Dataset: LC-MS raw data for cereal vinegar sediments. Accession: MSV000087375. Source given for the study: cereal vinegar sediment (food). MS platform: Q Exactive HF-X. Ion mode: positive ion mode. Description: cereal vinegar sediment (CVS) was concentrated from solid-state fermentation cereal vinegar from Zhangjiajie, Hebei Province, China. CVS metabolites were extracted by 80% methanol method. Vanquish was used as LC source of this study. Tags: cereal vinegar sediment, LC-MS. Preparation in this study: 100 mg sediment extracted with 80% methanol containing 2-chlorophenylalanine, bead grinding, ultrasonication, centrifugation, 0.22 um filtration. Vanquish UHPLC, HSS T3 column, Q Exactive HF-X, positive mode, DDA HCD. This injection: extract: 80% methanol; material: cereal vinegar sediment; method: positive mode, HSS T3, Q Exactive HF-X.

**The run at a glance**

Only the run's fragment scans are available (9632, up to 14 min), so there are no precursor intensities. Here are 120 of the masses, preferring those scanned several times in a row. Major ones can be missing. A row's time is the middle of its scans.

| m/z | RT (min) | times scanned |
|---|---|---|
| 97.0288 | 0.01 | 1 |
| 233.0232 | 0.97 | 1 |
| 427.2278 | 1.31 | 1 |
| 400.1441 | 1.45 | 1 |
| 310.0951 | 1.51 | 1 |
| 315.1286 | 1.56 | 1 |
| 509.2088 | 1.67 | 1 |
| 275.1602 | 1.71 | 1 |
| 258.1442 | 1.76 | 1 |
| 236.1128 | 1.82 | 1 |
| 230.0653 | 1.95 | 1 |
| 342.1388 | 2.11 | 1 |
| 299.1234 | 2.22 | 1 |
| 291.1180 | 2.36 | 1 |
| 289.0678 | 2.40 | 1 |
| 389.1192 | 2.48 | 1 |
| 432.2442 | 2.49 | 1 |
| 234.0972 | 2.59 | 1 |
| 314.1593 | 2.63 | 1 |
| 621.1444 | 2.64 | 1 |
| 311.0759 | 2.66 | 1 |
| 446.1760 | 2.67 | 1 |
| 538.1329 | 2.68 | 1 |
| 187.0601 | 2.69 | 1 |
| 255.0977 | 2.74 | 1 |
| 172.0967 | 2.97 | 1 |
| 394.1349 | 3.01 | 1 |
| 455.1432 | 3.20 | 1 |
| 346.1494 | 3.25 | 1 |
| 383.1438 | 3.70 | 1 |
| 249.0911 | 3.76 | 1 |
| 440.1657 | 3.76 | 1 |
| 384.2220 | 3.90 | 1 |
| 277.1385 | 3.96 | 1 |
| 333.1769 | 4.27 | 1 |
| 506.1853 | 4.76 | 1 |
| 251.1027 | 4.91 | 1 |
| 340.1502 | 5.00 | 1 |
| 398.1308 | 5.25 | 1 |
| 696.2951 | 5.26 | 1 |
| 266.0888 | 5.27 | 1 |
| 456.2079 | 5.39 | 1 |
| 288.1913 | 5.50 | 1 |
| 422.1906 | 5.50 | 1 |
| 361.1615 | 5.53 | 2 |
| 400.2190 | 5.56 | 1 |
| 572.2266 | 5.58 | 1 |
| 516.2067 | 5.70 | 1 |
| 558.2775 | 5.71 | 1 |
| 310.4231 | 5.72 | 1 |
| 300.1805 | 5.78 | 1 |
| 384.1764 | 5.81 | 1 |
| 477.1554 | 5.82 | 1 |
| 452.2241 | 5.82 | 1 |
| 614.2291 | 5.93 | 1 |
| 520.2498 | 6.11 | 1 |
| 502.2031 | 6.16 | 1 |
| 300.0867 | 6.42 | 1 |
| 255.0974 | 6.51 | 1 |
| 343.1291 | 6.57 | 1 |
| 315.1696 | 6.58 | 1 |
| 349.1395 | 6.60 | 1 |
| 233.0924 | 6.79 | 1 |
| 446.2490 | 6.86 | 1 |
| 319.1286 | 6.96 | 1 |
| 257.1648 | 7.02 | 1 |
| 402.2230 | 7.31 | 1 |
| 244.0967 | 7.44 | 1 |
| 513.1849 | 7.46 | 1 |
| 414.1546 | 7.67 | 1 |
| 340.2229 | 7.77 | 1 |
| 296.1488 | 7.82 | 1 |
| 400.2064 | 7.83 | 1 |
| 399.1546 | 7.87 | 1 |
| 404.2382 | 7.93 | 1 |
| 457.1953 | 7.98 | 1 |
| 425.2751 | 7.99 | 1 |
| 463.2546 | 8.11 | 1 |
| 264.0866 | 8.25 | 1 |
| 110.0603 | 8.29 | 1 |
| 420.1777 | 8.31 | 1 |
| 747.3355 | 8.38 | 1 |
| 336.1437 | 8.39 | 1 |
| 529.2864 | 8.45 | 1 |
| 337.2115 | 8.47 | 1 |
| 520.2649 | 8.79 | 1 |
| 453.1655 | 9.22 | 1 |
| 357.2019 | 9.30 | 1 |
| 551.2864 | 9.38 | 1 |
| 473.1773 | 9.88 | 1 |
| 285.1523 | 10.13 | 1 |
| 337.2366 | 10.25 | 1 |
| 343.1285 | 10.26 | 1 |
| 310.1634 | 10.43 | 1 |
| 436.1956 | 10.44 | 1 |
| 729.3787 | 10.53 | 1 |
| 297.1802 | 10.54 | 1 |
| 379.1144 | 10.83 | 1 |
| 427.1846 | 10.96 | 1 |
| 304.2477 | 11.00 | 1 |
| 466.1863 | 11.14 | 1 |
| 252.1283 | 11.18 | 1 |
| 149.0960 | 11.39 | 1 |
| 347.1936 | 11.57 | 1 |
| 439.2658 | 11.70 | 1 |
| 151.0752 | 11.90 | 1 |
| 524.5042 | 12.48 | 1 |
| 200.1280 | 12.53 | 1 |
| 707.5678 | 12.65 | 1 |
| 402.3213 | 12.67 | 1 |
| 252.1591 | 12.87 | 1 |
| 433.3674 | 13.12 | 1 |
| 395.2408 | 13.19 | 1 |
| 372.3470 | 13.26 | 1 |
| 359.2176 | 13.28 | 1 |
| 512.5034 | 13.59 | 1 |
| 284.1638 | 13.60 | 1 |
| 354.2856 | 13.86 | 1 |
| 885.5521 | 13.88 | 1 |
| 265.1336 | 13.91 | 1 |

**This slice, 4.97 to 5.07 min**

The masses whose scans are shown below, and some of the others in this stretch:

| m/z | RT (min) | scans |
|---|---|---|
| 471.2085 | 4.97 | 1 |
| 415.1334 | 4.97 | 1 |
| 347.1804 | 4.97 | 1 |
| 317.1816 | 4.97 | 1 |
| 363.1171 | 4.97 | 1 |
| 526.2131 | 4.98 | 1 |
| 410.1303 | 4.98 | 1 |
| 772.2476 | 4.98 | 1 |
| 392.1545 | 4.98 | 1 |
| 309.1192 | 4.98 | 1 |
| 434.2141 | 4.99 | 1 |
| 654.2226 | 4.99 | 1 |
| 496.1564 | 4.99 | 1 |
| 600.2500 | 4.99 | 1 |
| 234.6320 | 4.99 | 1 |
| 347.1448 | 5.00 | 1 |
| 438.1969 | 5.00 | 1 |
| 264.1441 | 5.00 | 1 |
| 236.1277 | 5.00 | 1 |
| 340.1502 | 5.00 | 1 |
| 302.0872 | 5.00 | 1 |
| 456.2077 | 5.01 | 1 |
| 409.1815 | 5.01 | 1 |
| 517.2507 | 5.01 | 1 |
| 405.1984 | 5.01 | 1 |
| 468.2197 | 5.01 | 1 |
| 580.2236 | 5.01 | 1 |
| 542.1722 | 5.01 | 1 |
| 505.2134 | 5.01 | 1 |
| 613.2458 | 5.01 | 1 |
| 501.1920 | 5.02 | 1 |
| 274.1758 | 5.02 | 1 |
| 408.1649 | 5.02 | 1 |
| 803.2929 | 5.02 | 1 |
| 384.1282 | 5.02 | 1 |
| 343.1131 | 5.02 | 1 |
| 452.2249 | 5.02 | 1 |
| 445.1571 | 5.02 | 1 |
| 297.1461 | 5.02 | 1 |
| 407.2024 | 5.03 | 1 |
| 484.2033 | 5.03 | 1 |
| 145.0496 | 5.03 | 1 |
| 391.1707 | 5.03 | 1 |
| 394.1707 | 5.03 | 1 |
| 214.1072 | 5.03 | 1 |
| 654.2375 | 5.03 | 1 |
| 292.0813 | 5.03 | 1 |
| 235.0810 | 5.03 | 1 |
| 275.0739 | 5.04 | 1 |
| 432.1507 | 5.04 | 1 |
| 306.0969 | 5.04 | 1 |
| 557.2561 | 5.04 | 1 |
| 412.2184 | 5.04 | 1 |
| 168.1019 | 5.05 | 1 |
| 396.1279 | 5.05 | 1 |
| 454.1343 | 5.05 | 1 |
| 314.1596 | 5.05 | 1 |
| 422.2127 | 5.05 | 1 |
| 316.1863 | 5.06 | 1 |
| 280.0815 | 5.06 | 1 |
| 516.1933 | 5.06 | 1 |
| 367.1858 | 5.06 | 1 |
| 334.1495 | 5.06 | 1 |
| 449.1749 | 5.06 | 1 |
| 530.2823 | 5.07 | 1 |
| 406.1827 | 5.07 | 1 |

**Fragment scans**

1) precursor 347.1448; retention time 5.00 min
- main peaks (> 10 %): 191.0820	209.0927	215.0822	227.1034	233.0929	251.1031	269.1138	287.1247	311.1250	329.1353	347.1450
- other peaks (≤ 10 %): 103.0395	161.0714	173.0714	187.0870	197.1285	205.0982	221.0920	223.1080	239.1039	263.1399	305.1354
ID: C14H23N2O8+; most likely C14H22N2O8 as [M+H]+. No structure assigned. Class: Diazines.
Peak assignments: 103.0395 C4H7O3+; 161.0714 C9H9N2O+; 173.0714 C10H9N2O+; 187.0870 C11H11N2O+; 197.1285 C10H17N2O2+; 205.0982 C11H13N2O2+; 209.0927 C10H13N2O3+; 215.0822 C12H11N2O2+; 223.1080 C11H15N2O3+; 227.1034 C10H15N2O4+; 233.0929 C12H13N2O3+; 239.1039 C11H15N2O4+; 251.1031 C12H15N2O4+; 269.1138 C12H17N2O5+ loss of C2H6O3; 287.1247 C12H19N2O6+ loss of C2H4O2; 305.1354 C12H21N2O7+ loss of C2H2O; 311.1250 C14H19N2O6+ loss of 2 H2O; 329.1353 C14H21N2O7+ loss of H2O; 347.1450 C14H23N2O8+ precursor

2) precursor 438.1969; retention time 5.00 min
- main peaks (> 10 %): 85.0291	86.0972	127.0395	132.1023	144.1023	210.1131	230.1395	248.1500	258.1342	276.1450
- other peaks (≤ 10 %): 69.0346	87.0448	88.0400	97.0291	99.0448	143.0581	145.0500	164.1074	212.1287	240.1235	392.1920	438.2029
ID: Ion formula C18H32NO11+; adduct and structure open.
Peak assignments: 69.0346 C4H5O+; 85.0291 C4H5O2+; 86.0972 C5H12N+; 88.0400 C3H6NO2+; 97.0291 C5H5O2+; 127.0395 C6H7O3+; 132.1023 C6H14NO2+; 144.1023 C7H14NO2+; 145.0500 C6H9O4+; 210.1131 C11H16NO3+; 212.1287 C11H18NO3+; 230.1395 C11H20NO4+; 248.1500 C11H22NO5+; 258.1342 C12H20NO5+; 276.1450 C12H22NO6+; 392.1920 C17H30NO9+ loss of CH2O2; 438.2029 C18H32NO11+ precursor
Structure candidates for C18H33NO12 [M+H-H2O]+, most likely first: CC(C)CC(NCC1(O)OC(CO)C(OC2OC(CO)C(O)C(O)C2O)C1O)C(=O)O 0.10; CC(C)CC(NCC1(O)OCC(O)C(OC2OC(CO)C(O)C(O)C2O)C1O)C(=O)O 0.04; none of these 0.86

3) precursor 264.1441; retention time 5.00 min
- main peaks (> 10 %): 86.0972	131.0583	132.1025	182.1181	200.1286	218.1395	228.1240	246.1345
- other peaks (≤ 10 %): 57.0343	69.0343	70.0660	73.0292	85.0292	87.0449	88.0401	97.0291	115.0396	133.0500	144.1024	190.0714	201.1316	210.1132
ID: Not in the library, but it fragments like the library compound (CC(C)CC(NC(C=O)C(O)C(O)C(O)CO)C(=O)O) offset by -30.0106 = -CH2O. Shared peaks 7, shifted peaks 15. That gives C11H21NO6 ([M+H]+). The scaffold is a hypothesis.
Peak assignments: 69.0343 C4H5O+; 85.0292 C4H5O2+; 86.0972 C5H12N+; 87.0449 C4H7O2+; 88.0401 C3H6NO2+; 97.0291 C5H5O2+; 132.1025 C6H14NO2+; 144.1024 C7H14NO2+; 182.1181 C10H16NO2+; 190.0714 C7H12NO5+ loss of C4H10O; 200.1286 C10H18NO3+ loss of CH2O2 + H2O; 210.1132 C11H16NO3+ loss of 3 H2O; 218.1395 C10H20NO4+ loss of CH2O2; 228.1240 C11H18NO4+ loss of 2 H2O; 246.1345 C11H20NO5+ loss of H2O

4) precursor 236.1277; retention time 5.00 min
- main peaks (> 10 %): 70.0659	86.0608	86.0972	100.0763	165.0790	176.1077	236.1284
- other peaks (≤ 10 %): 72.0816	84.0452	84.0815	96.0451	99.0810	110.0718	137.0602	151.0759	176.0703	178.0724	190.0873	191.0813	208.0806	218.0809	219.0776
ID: Tentative composition C13H18NO3+.
Peak assignments: 70.0659 C4H8N+; 72.0816 C4H10N+; 84.0452 C4H6NO+; 84.0815 C5H10N+; 86.0608 C4H8NO+; 86.0972 C5H12N+; 96.0451 C5H6NO+; 99.0810 C6H11O+; 100.0763 C5H10NO+; 137.0602 C8H9O2+ loss of C5H9NO; 151.0759 C9H11O2+ loss of C4H7NO; 165.0790 C9H11NO2+•; 176.1077 C11H14NO+ loss of C2H4O2; 190.0873 C11H12NO2+ loss of C2H6O; 236.1284 C13H18NO3+ precursor

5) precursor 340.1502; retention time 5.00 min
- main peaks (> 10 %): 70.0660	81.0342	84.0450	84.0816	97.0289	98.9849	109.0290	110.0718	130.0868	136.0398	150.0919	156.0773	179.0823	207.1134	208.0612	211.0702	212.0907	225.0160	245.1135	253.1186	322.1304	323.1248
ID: Losses from the precursor: NH3 to 323.1248. Low-mass fragments fit 156.0773 C6H10N3O2+, 150.0919 C9H12NO+, 130.0868 C6H12NO2+, 110.0718 C5H8N3+, 109.0290 C6H5O2+, 97.0289 C5H5O2+, 84.0816 C5H10N+, 84.0450 C4H6NO+, 81.0342 C5H5O+, 70.0660 C4H8N+. Commonly read as 110.0718 (histidine immonium), 70.0660 (proline immonium), though other structures fit.

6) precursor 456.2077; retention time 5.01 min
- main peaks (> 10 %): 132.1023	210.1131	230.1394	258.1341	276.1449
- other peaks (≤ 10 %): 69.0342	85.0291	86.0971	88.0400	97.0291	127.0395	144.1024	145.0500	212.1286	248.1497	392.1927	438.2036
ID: C18H34NO12+; most likely C18H33NO12 as [M+H]+. No structure assigned.
Peak assignments: 85.0291 C4H5O2+; 86.0971 C5H12N+; 88.0400 C3H6NO2+; 127.0395 C6H7O3+; 132.1023 C6H14NO2+; 144.1024 C7H14NO2+; 145.0500 C6H9O4+; 210.1131 C11H16NO3+; 230.1394 C11H20NO4+; 248.1497 C11H22NO5+; 258.1341 C12H20NO5+; 276.1449 C12H22NO6+; 392.1927 C17H30NO9+ loss of CH2O2 + H2O
Structure candidates for C18H33NO12 [M+H]+, most likely first: CC(C)CC(NCC1(O)OCC(O)C(OC2OC(CO)C(O)C(O)C2O)C1O)C(=O)O 0.23; CC(C)CC(NCC1(O)OC(CO)C(OC2OC(CO)C(O)C(O)C2O)C1O)C(=O)O 0.13; none of these 0.64

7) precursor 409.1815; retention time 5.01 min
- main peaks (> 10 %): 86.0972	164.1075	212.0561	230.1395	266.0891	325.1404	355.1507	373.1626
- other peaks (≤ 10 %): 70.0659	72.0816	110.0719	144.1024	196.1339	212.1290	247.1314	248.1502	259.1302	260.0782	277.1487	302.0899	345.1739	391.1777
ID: C16H29N2O10+; most likely C16H28N2O10 as [M+H]+. No structure assigned. Class: Carboxylic acids and derivatives.
Peak assignments: 70.0659 C4H8N+; 72.0816 C4H10N+; 86.0972 C5H12N+; 164.1075 C10H14NO+; 196.1339 C11H18NO2+; 212.0561 C9H10NO5+; 212.1290 C11H18NO3+; 230.1395 C11H20NO4+; 248.1502 C11H22NO5+; 259.1302 C11H19N2O5+; 266.0891 C9H16NO8+; 325.1404 C15H21N2O6+; 355.1507 C16H23N2O7+ loss of 3 H2O; 373.1626 C16H25N2O8+ loss of 2 H2O
Structure candidates for C16H28N2O10 [M+H]+, most likely first: N-(1-deoxyfructos-1-yl)-isoleucyl-aspartate, CCC(C)C(NCC1(O)OCC(O)C(O)C1O)C(=O)NC(CC(=O)O)C(=O)O 0.24; CC(C)CC(NCC(=O)C(O)C(O)C(O)CO)C(=O)NC(CC(=O)O)C(=O)O (in silico) 0.04; none of these 0.72

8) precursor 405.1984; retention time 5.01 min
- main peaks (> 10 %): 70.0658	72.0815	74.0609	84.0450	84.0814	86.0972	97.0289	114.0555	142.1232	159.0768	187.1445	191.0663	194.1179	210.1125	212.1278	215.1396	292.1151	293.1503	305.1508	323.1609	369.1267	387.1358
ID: Low-mass fragments fit 159.0768 C6H11N2O3+, 142.1232 C8H16NO+, 114.0555 C5H8NO2+, 97.0289 C5H5O2+, 86.0972 C5H12N+, 84.0814 C5H10N+, 84.0450 C4H6NO+, 74.0609 C3H8NO+, 72.0815 C4H10N+, 70.0658 C4H8N+. Commonly read as 86.0972 (leucine or isoleucine immonium), 70.0658 (proline immonium), though other structures fit. Tentative formulas, best first: C16H29N4O8+, score 0.20.

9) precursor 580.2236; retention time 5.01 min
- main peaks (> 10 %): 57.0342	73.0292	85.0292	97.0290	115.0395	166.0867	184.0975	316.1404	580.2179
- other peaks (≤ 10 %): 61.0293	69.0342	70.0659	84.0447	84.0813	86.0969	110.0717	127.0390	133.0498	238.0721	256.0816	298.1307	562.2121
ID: Tentative composition C24H38NO15+.
Peak assignments: 57.0342 C3H5O+; 61.0293 C2H5O2+; 69.0342 C4H5O+; 70.0659 C4H8N+; 73.0292 C3H5O2+; 84.0813 C5H10N+; 85.0292 C4H5O2+; 86.0969 C5H12N+; 97.0290 C5H5O2+; 115.0395 C5H7O3+; 127.0390 C6H7O3+; 133.0498 C5H9O4+; 166.0867 C9H12NO2+; 184.0975 C9H14NO3+; 238.0721 C11H12NO5+; 298.1307 C14H20NO6+; 316.1404 C14H22NO7+

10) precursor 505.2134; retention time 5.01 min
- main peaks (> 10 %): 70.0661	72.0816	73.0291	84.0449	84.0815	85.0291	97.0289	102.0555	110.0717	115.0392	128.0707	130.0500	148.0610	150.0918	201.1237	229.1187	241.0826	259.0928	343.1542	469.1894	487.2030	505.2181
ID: Tentative composition C20H33N4O11+.
Peak assignments: 70.0661 C4H8N+; 72.0816 C4H10N+; 73.0291 C3H5O2+; 84.0449 C4H6NO+; 84.0815 C5H10N+; 85.0291 C4H5O2+; 97.0289 C5H5O2+; 102.0555 C4H8NO2+; 110.0717 C5H8N3+; 115.0392 C5H7O3+; 128.0707 C6H10NO2+; 130.0500 C5H8NO3+; 148.0610 C5H10NO4+; 150.0918 C9H12NO+; 201.1237 C9H17N2O3+; 229.1187 C10H17N2O4+; 241.0826 C10H13N2O5+; 259.0928 C10H15N2O6+; 343.1542 C18H21N3O4+•; 505.2181 C20H33N4O11+ precursor

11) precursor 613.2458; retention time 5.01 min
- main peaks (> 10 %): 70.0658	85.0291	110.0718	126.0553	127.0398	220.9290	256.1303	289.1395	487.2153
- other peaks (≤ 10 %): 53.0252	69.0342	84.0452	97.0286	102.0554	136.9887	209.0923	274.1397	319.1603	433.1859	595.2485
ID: Low-mass fragments fit 127.0398 C6H7O3+, 126.0553 C6H8NO2+, 110.0718 C5H8N3+, 102.0554 C4H8NO2+, 97.0286 C5H5O2+, 85.0291 C4H5O2+, 84.0452 C4H6NO+, 70.0658 C4H8N+, 69.0342 C4H5O+. Commonly read as 70.0658 (proline immonium), though other structures fit.

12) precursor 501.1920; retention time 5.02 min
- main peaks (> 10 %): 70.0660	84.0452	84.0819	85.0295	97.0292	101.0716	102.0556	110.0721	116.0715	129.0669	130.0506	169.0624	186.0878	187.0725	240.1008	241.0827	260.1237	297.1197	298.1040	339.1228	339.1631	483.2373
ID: Low-mass fragments fit 130.0506 C5H8NO3+, 129.0669 C5H9N2O2+, 116.0715 C5H10NO2+, 110.0721 C5H8N3+, 102.0556 C4H8NO2+, 101.0716 C4H9N2O+, 97.0292 C5H5O2+, 84.0452 C4H6NO+, 70.0660 C4H8N+. Commonly read as 110.0721 (histidine immonium), 84.0452 (glutamate or glutamine fragment), 70.0660 (proline immonium), though other structures fit.

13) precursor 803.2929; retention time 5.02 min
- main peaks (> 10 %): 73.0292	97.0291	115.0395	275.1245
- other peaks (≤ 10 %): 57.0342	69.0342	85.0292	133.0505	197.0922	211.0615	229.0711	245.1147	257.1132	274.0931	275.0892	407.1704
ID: Low-mass fragments fit 133.0505 C5H9O4+, 115.0395 C5H7O3+, 97.0291 C5H5O2+, 85.0292 C4H5O2+, 73.0292 C3H5O2+, 69.0342 C4H5O+.

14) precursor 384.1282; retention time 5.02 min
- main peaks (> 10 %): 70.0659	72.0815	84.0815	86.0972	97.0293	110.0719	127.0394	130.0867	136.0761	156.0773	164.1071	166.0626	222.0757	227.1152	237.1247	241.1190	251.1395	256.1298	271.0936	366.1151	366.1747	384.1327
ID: Tentative composition C17H22NO9+. This ion alone may not settle the call.

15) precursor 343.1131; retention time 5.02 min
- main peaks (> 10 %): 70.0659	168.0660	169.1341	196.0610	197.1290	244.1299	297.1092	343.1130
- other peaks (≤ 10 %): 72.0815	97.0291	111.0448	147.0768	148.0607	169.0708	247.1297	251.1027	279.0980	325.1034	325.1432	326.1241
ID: Ion formula C14H19N2O8+; adduct and structure open. Class: Carboxylic acids and derivatives.
Peak assignments: 70.0659 C4H8N+; 72.0815 C4H10N+; 147.0768 C5H11N2O3+; 168.0660 C8H10NO3+; 196.0610 C9H10NO4+; 197.1290 C10H17N2O2+; 297.1092 C13H17N2O6+ loss of CH2O2; 343.1130 C14H19N2O8+ precursor

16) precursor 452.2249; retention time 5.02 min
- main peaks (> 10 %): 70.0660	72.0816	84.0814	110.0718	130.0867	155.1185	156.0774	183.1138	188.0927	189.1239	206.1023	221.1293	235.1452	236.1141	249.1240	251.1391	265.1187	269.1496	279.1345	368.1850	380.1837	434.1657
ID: Low-mass fragments fit 156.0774 C6H10N3O2+, 155.1185 C8H15N2O+, 130.0867 C6H12NO2+, 110.0718 C5H8N3+, 84.0814 C5H10N+, 72.0816 C4H10N+, 70.0660 C4H8N+. Commonly read as 110.0718 (histidine immonium), 84.0814 (lysine or pipecolate immonium), 70.0660 (proline immonium), though other structures fit.

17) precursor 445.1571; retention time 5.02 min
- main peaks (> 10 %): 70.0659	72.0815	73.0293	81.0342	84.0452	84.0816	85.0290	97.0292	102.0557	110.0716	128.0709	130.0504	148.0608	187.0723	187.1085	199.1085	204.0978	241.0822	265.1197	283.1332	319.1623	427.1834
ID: Low-mass fragments fit 130.0504 C5H8NO3+, 128.0709 C6H10NO2+, 110.0716 C5H8N3+, 102.0557 C4H8NO2+, 97.0292 C5H5O2+, 85.0290 C4H5O2+, 84.0816 C5H10N+, 84.0452 C4H6NO+, 81.0342 C5H5O+, 73.0293 C3H5O2+, 72.0815 C4H10N+, 70.0659 C4H8N+. Commonly read as 110.0716 (histidine immonium), 84.0816 (lysine or pipecolate immonium), 84.0452 (glutamate or glutamine fragment), though other structures fit.

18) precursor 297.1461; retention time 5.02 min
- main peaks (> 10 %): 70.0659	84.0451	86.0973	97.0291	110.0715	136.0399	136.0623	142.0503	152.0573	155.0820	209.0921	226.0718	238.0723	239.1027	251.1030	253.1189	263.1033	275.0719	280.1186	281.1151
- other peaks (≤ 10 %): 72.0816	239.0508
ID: Low-mass fragments fit 155.0820 C7H11N2O2+, 142.0503 C6H8NO3+, 136.0623 C5H6N5+, 110.0715 C5H8N3+, 97.0291 C5H5O2+, 86.0973 C5H12N+, 84.0451 C4H6NO+, 72.0816 C4H10N+, 70.0659 C4H8N+. Commonly read as 136.0623 (protonated adenine), 84.0451 (glutamate or glutamine fragment), 70.0659 (proline immonium), though other structures fit.

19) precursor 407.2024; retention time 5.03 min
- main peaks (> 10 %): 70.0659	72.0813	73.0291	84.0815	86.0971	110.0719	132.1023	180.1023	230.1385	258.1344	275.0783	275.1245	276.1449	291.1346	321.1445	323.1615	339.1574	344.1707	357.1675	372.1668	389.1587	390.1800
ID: Tentative composition C17H31N2O9+. This scan alone may not settle the call.
Peak assignments: 70.0659 C4H8N+; 72.0813 C4H10N+; 73.0291 C3H5O2+; 84.0815 C5H10N+; 86.0971 C5H12N+; 132.1023 C6H14NO2+; 180.1023 C10H14NO2+; 258.1344 C12H20NO5+; 275.0783 C11H15O8+; 275.1245 C11H19N2O6+; 276.1449 C12H22NO6+; 291.1346 C15H19N2O4+; 323.1615 C16H23N2O5+; 339.1574 C16H23N2O6+; 357.1675 C16H25N2O7+; 372.1668 C17H26NO8+ loss of H2O + NH3

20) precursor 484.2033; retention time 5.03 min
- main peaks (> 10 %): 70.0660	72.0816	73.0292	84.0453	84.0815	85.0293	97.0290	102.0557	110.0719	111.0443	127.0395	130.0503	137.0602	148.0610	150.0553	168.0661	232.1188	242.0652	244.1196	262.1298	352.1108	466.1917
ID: Tentative composition C19H34NO13+.
Peak assignments: 70.0660 C4H8N+; 72.0816 C4H10N+; 73.0292 C3H5O2+; 84.0453 C4H6NO+; 84.0815 C5H10N+; 85.0293 C4H5O2+; 97.0290 C5H5O2+; 102.0557 C4H8NO2+; 111.0443 C6H7O2+; 127.0395 C6H7O3+; 130.0503 C5H8NO3+; 137.0602 C8H9O2+; 148.0610 C5H10NO4+; 150.0553 C8H8NO2+; 168.0661 C8H10NO3+; 232.1188 C10H18NO5+; 244.1196 C11H18NO5+; 262.1298 C11H20NO6+; 352.1108 C9H22NO13+

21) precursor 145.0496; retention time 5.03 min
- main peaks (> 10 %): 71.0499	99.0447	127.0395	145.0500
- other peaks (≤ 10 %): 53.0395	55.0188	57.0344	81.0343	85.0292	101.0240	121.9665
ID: Ion formula C6H9O4+; adduct and structure open.
Peak assignments: 53.0395 C4H5+ loss of C2H4O4; 71.0499 C4H7O+ loss of C2H2O3; 81.0343 C5H5O+ loss of CH2O2 + H2O; 85.0292 C4H5O2+ loss of C2H4O2; 99.0447 C5H7O2+ loss of CH2O2; 127.0395 C6H7O3+ loss of H2O; 145.0500 C6H9O4+ precursor

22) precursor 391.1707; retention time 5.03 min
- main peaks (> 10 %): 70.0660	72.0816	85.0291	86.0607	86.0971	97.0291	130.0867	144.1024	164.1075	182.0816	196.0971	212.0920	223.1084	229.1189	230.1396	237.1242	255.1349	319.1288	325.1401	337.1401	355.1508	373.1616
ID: C16H27N2O9+; most likely C16H26N2O9 as [M+H]+. No structure assigned.
Peak assignments: 70.0660 C4H8N+; 72.0816 C4H10N+; 85.0291 C4H5O2+; 86.0607 C4H8NO+; 86.0971 C5H12N+; 97.0291 C5H5O2+; 130.0867 C6H12NO2+; 144.1024 C7H14NO2+; 164.1075 C10H14NO+; 182.0816 C9H12NO3+; 196.0971 C10H14NO3+; 212.0920 C10H14NO4+; 223.1084 C11H15N2O3+; 229.1189 C10H17N2O4+; 230.1396 C11H20NO4+; 237.1242 C12H17N2O3+; 255.1349 C12H19N2O4+; 325.1401 C15H21N2O6+; 337.1401 C16H21N2O6+ loss of 3 H2O; 355.1508 C16H23N2O7+ loss of 2 H2O; 373.1616 C16H25N2O8+ loss of H2O

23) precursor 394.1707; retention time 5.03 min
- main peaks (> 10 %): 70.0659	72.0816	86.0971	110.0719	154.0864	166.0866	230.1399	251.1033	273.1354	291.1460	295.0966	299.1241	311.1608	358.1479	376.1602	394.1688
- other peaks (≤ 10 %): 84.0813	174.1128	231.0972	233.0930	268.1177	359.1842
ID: Losses from the precursor: C12H20O10 to 70.0659. Low-mass fragments fit 110.0719 C5H8N3+, 86.0971 C5H12N+, 84.0813 C5H10N+, 72.0816 C4H10N+, 70.0659 C4H8N+. Commonly read as 110.0719 (histidine immonium), 86.0971 (leucine or isoleucine immonium), 70.0659 (proline immonium), though other structures fit.

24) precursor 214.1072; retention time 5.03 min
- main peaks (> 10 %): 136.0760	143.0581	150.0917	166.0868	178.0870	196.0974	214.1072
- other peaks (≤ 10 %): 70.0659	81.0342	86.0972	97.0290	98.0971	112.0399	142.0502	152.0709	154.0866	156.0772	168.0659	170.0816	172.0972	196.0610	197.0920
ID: Ion formula C10H16NO4+; adduct and structure open.
Peak assignments: 70.0659 C4H8N+; 81.0342 C5H5O+; 97.0290 C5H5O2+; 98.0971 C6H12N+; 136.0760 C8H10NO+ loss of C2H6O3; 150.0917 C9H12NO+ loss of CH2O2 + H2O; 152.0709 C8H10NO2+ loss of C2H6O2; 154.0866 C8H12NO2+ loss of C2H4O2; 166.0868 C9H12NO2+ loss of CH4O2; 168.0659 C8H10NO3+ loss of C2H6O; 170.0816 C8H12NO3+ loss of C2H4O; 172.0972 C8H14NO3+ loss of C2H2O; 178.0870 C10H12NO2+ loss of 2 H2O; 196.0974 C10H14NO3+ loss of H2O; 214.1072 C10H16NO4+ precursor

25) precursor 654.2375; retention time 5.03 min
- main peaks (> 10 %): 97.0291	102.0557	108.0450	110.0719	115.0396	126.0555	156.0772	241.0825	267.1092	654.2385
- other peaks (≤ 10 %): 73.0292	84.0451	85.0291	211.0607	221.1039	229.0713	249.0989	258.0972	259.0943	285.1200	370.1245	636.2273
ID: Low-mass fragments fit 156.0772 C6H10N3O2+, 126.0555 C6H8NO2+, 115.0396 C5H7O3+, 110.0719 C5H8N3+, 108.0450 C6H6NO+, 102.0557 C4H8NO2+, 97.0291 C5H5O2+, 73.0292 C3H5O2+. Commonly read as 110.0719 (histidine immonium), though other structures fit.

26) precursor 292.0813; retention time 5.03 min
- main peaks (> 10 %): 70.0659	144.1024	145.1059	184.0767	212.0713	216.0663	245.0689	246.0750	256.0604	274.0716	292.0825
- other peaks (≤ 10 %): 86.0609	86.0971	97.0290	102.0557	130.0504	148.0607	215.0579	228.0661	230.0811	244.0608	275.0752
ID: C14H14NO6+; most likely C14H13NO6 as [M+H]+. No structure assigned.
Peak assignments: 70.0659 C4H8N+; 86.0609 C4H8NO+; 97.0290 C5H5O2+; 102.0557 C4H8NO2+; 130.0504 C5H8NO3+; 184.0767 C12H10NO+; 212.0713 C13H10NO2+ loss of CH4O4; 216.0663 C12H10NO3+ loss of C2H4O3; 228.0661 C13H10NO3+ loss of CH2O2 + H2O; 244.0608 C13H10NO4+ loss of CH4O2; 245.0689 C13H11NO4+•; 274.0716 C14H12NO5+ loss of H2O; 292.0825 C14H14NO6+ precursor

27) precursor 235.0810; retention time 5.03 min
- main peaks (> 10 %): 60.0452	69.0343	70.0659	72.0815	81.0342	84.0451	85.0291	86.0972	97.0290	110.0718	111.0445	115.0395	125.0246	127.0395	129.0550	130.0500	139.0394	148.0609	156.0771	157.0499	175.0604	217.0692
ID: Losses from the precursor: C2H4O2 to 175.0604. Low-mass fragments fit 156.0771 C6H10N3O2+, 130.0500 C5H8NO3+, 129.0550 C6H9O3+, 127.0395 C6H7O3+, 115.0395 C5H7O3+, 111.0445 C6H7O2+, 110.0718 C5H8N3+, 97.0290 C5H5O2+, 85.0291 C4H5O2+, 84.0451 C4H6NO+, 81.0342 C5H5O+, 72.0815 C4H10N+, 70.0659 C4H8N+, 69.0343 C4H5O+, 60.0452 C2H6NO+. Commonly read as 110.0718 (histidine immonium), 70.0659 (proline immonium), though other structures fit.

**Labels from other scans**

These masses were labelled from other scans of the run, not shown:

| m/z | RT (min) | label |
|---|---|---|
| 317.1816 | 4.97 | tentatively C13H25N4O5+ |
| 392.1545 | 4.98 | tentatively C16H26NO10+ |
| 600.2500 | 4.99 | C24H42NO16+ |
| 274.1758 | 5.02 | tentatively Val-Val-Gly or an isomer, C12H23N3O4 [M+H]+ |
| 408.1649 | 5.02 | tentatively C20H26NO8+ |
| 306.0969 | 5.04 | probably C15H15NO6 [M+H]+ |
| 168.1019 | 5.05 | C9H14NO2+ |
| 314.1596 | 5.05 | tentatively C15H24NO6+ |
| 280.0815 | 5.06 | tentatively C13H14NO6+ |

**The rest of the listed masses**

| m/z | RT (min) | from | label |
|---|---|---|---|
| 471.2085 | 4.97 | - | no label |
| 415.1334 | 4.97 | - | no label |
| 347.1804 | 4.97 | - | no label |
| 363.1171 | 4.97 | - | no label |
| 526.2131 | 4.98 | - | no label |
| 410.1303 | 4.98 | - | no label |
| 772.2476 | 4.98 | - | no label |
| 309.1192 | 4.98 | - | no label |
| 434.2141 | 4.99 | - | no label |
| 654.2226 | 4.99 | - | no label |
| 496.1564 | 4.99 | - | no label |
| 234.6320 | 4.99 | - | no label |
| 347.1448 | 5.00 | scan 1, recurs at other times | probably C14H22N2O8 [M+H]+ (perhaps background, or a peak's tail) |
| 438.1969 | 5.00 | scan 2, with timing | probably [M+H-H2O]+ of the molecule that gives 456.2077 (C18H33NO12) |
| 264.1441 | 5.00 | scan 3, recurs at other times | probably C11H21NO6 [M+H]+ (perhaps background, or a peak's tail) |
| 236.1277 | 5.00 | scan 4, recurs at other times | tentatively C13H18NO3+ (perhaps background, or a peak's tail) |
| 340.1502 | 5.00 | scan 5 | no label |
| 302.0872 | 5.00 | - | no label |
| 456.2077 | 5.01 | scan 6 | probably C18H33NO12 [M+H]+ |
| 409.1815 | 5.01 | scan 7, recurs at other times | probably C16H28N2O10 [M+H]+ (perhaps background, or a peak's tail) |
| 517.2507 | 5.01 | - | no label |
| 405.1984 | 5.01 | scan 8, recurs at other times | no label (perhaps background, or a peak's tail) |
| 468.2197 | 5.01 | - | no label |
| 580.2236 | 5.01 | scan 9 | tentatively C24H38NO15+ |
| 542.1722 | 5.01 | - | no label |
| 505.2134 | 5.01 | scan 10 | tentatively C20H33N4O11+ |
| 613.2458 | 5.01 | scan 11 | no label |
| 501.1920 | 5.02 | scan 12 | no label |
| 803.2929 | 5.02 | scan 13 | no label |
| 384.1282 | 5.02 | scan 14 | tentatively C17H22NO9+ |
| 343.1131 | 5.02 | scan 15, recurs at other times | C14H19N2O8+ (perhaps background, or a peak's tail) |
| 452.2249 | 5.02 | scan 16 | no label |
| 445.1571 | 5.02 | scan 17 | no label |
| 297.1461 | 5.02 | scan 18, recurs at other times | no label (perhaps background, or a peak's tail) |
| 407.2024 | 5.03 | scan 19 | tentatively C17H31N2O9+ |
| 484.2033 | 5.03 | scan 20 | tentatively C19H34NO13+ |
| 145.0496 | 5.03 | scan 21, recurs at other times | C6H9O4+ (perhaps background, or a peak's tail) |
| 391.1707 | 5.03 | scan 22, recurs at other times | probably C16H26N2O9 [M+H]+ (perhaps background, or a peak's tail) |
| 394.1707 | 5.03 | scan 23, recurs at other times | no label (perhaps background, or a peak's tail) |
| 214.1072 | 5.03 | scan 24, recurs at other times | C10H16NO4+ (perhaps background, or a peak's tail) |
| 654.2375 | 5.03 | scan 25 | no label |
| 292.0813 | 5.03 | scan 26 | probably C14H13NO6 [M+H]+ |
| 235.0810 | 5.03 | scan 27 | no label |
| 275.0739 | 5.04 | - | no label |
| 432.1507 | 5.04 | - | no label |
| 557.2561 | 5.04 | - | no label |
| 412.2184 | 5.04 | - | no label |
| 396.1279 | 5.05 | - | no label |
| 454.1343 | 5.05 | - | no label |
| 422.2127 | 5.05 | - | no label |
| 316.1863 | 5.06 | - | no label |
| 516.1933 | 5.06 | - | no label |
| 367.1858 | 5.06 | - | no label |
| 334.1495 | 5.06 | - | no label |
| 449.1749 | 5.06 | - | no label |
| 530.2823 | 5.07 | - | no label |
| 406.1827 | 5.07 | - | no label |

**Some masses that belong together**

- At 5.01 min, 2 masses probably come from one molecule, C18H33NO12: 456.2077 [M+H]+ and 438.1969 [M+H-H2O]+.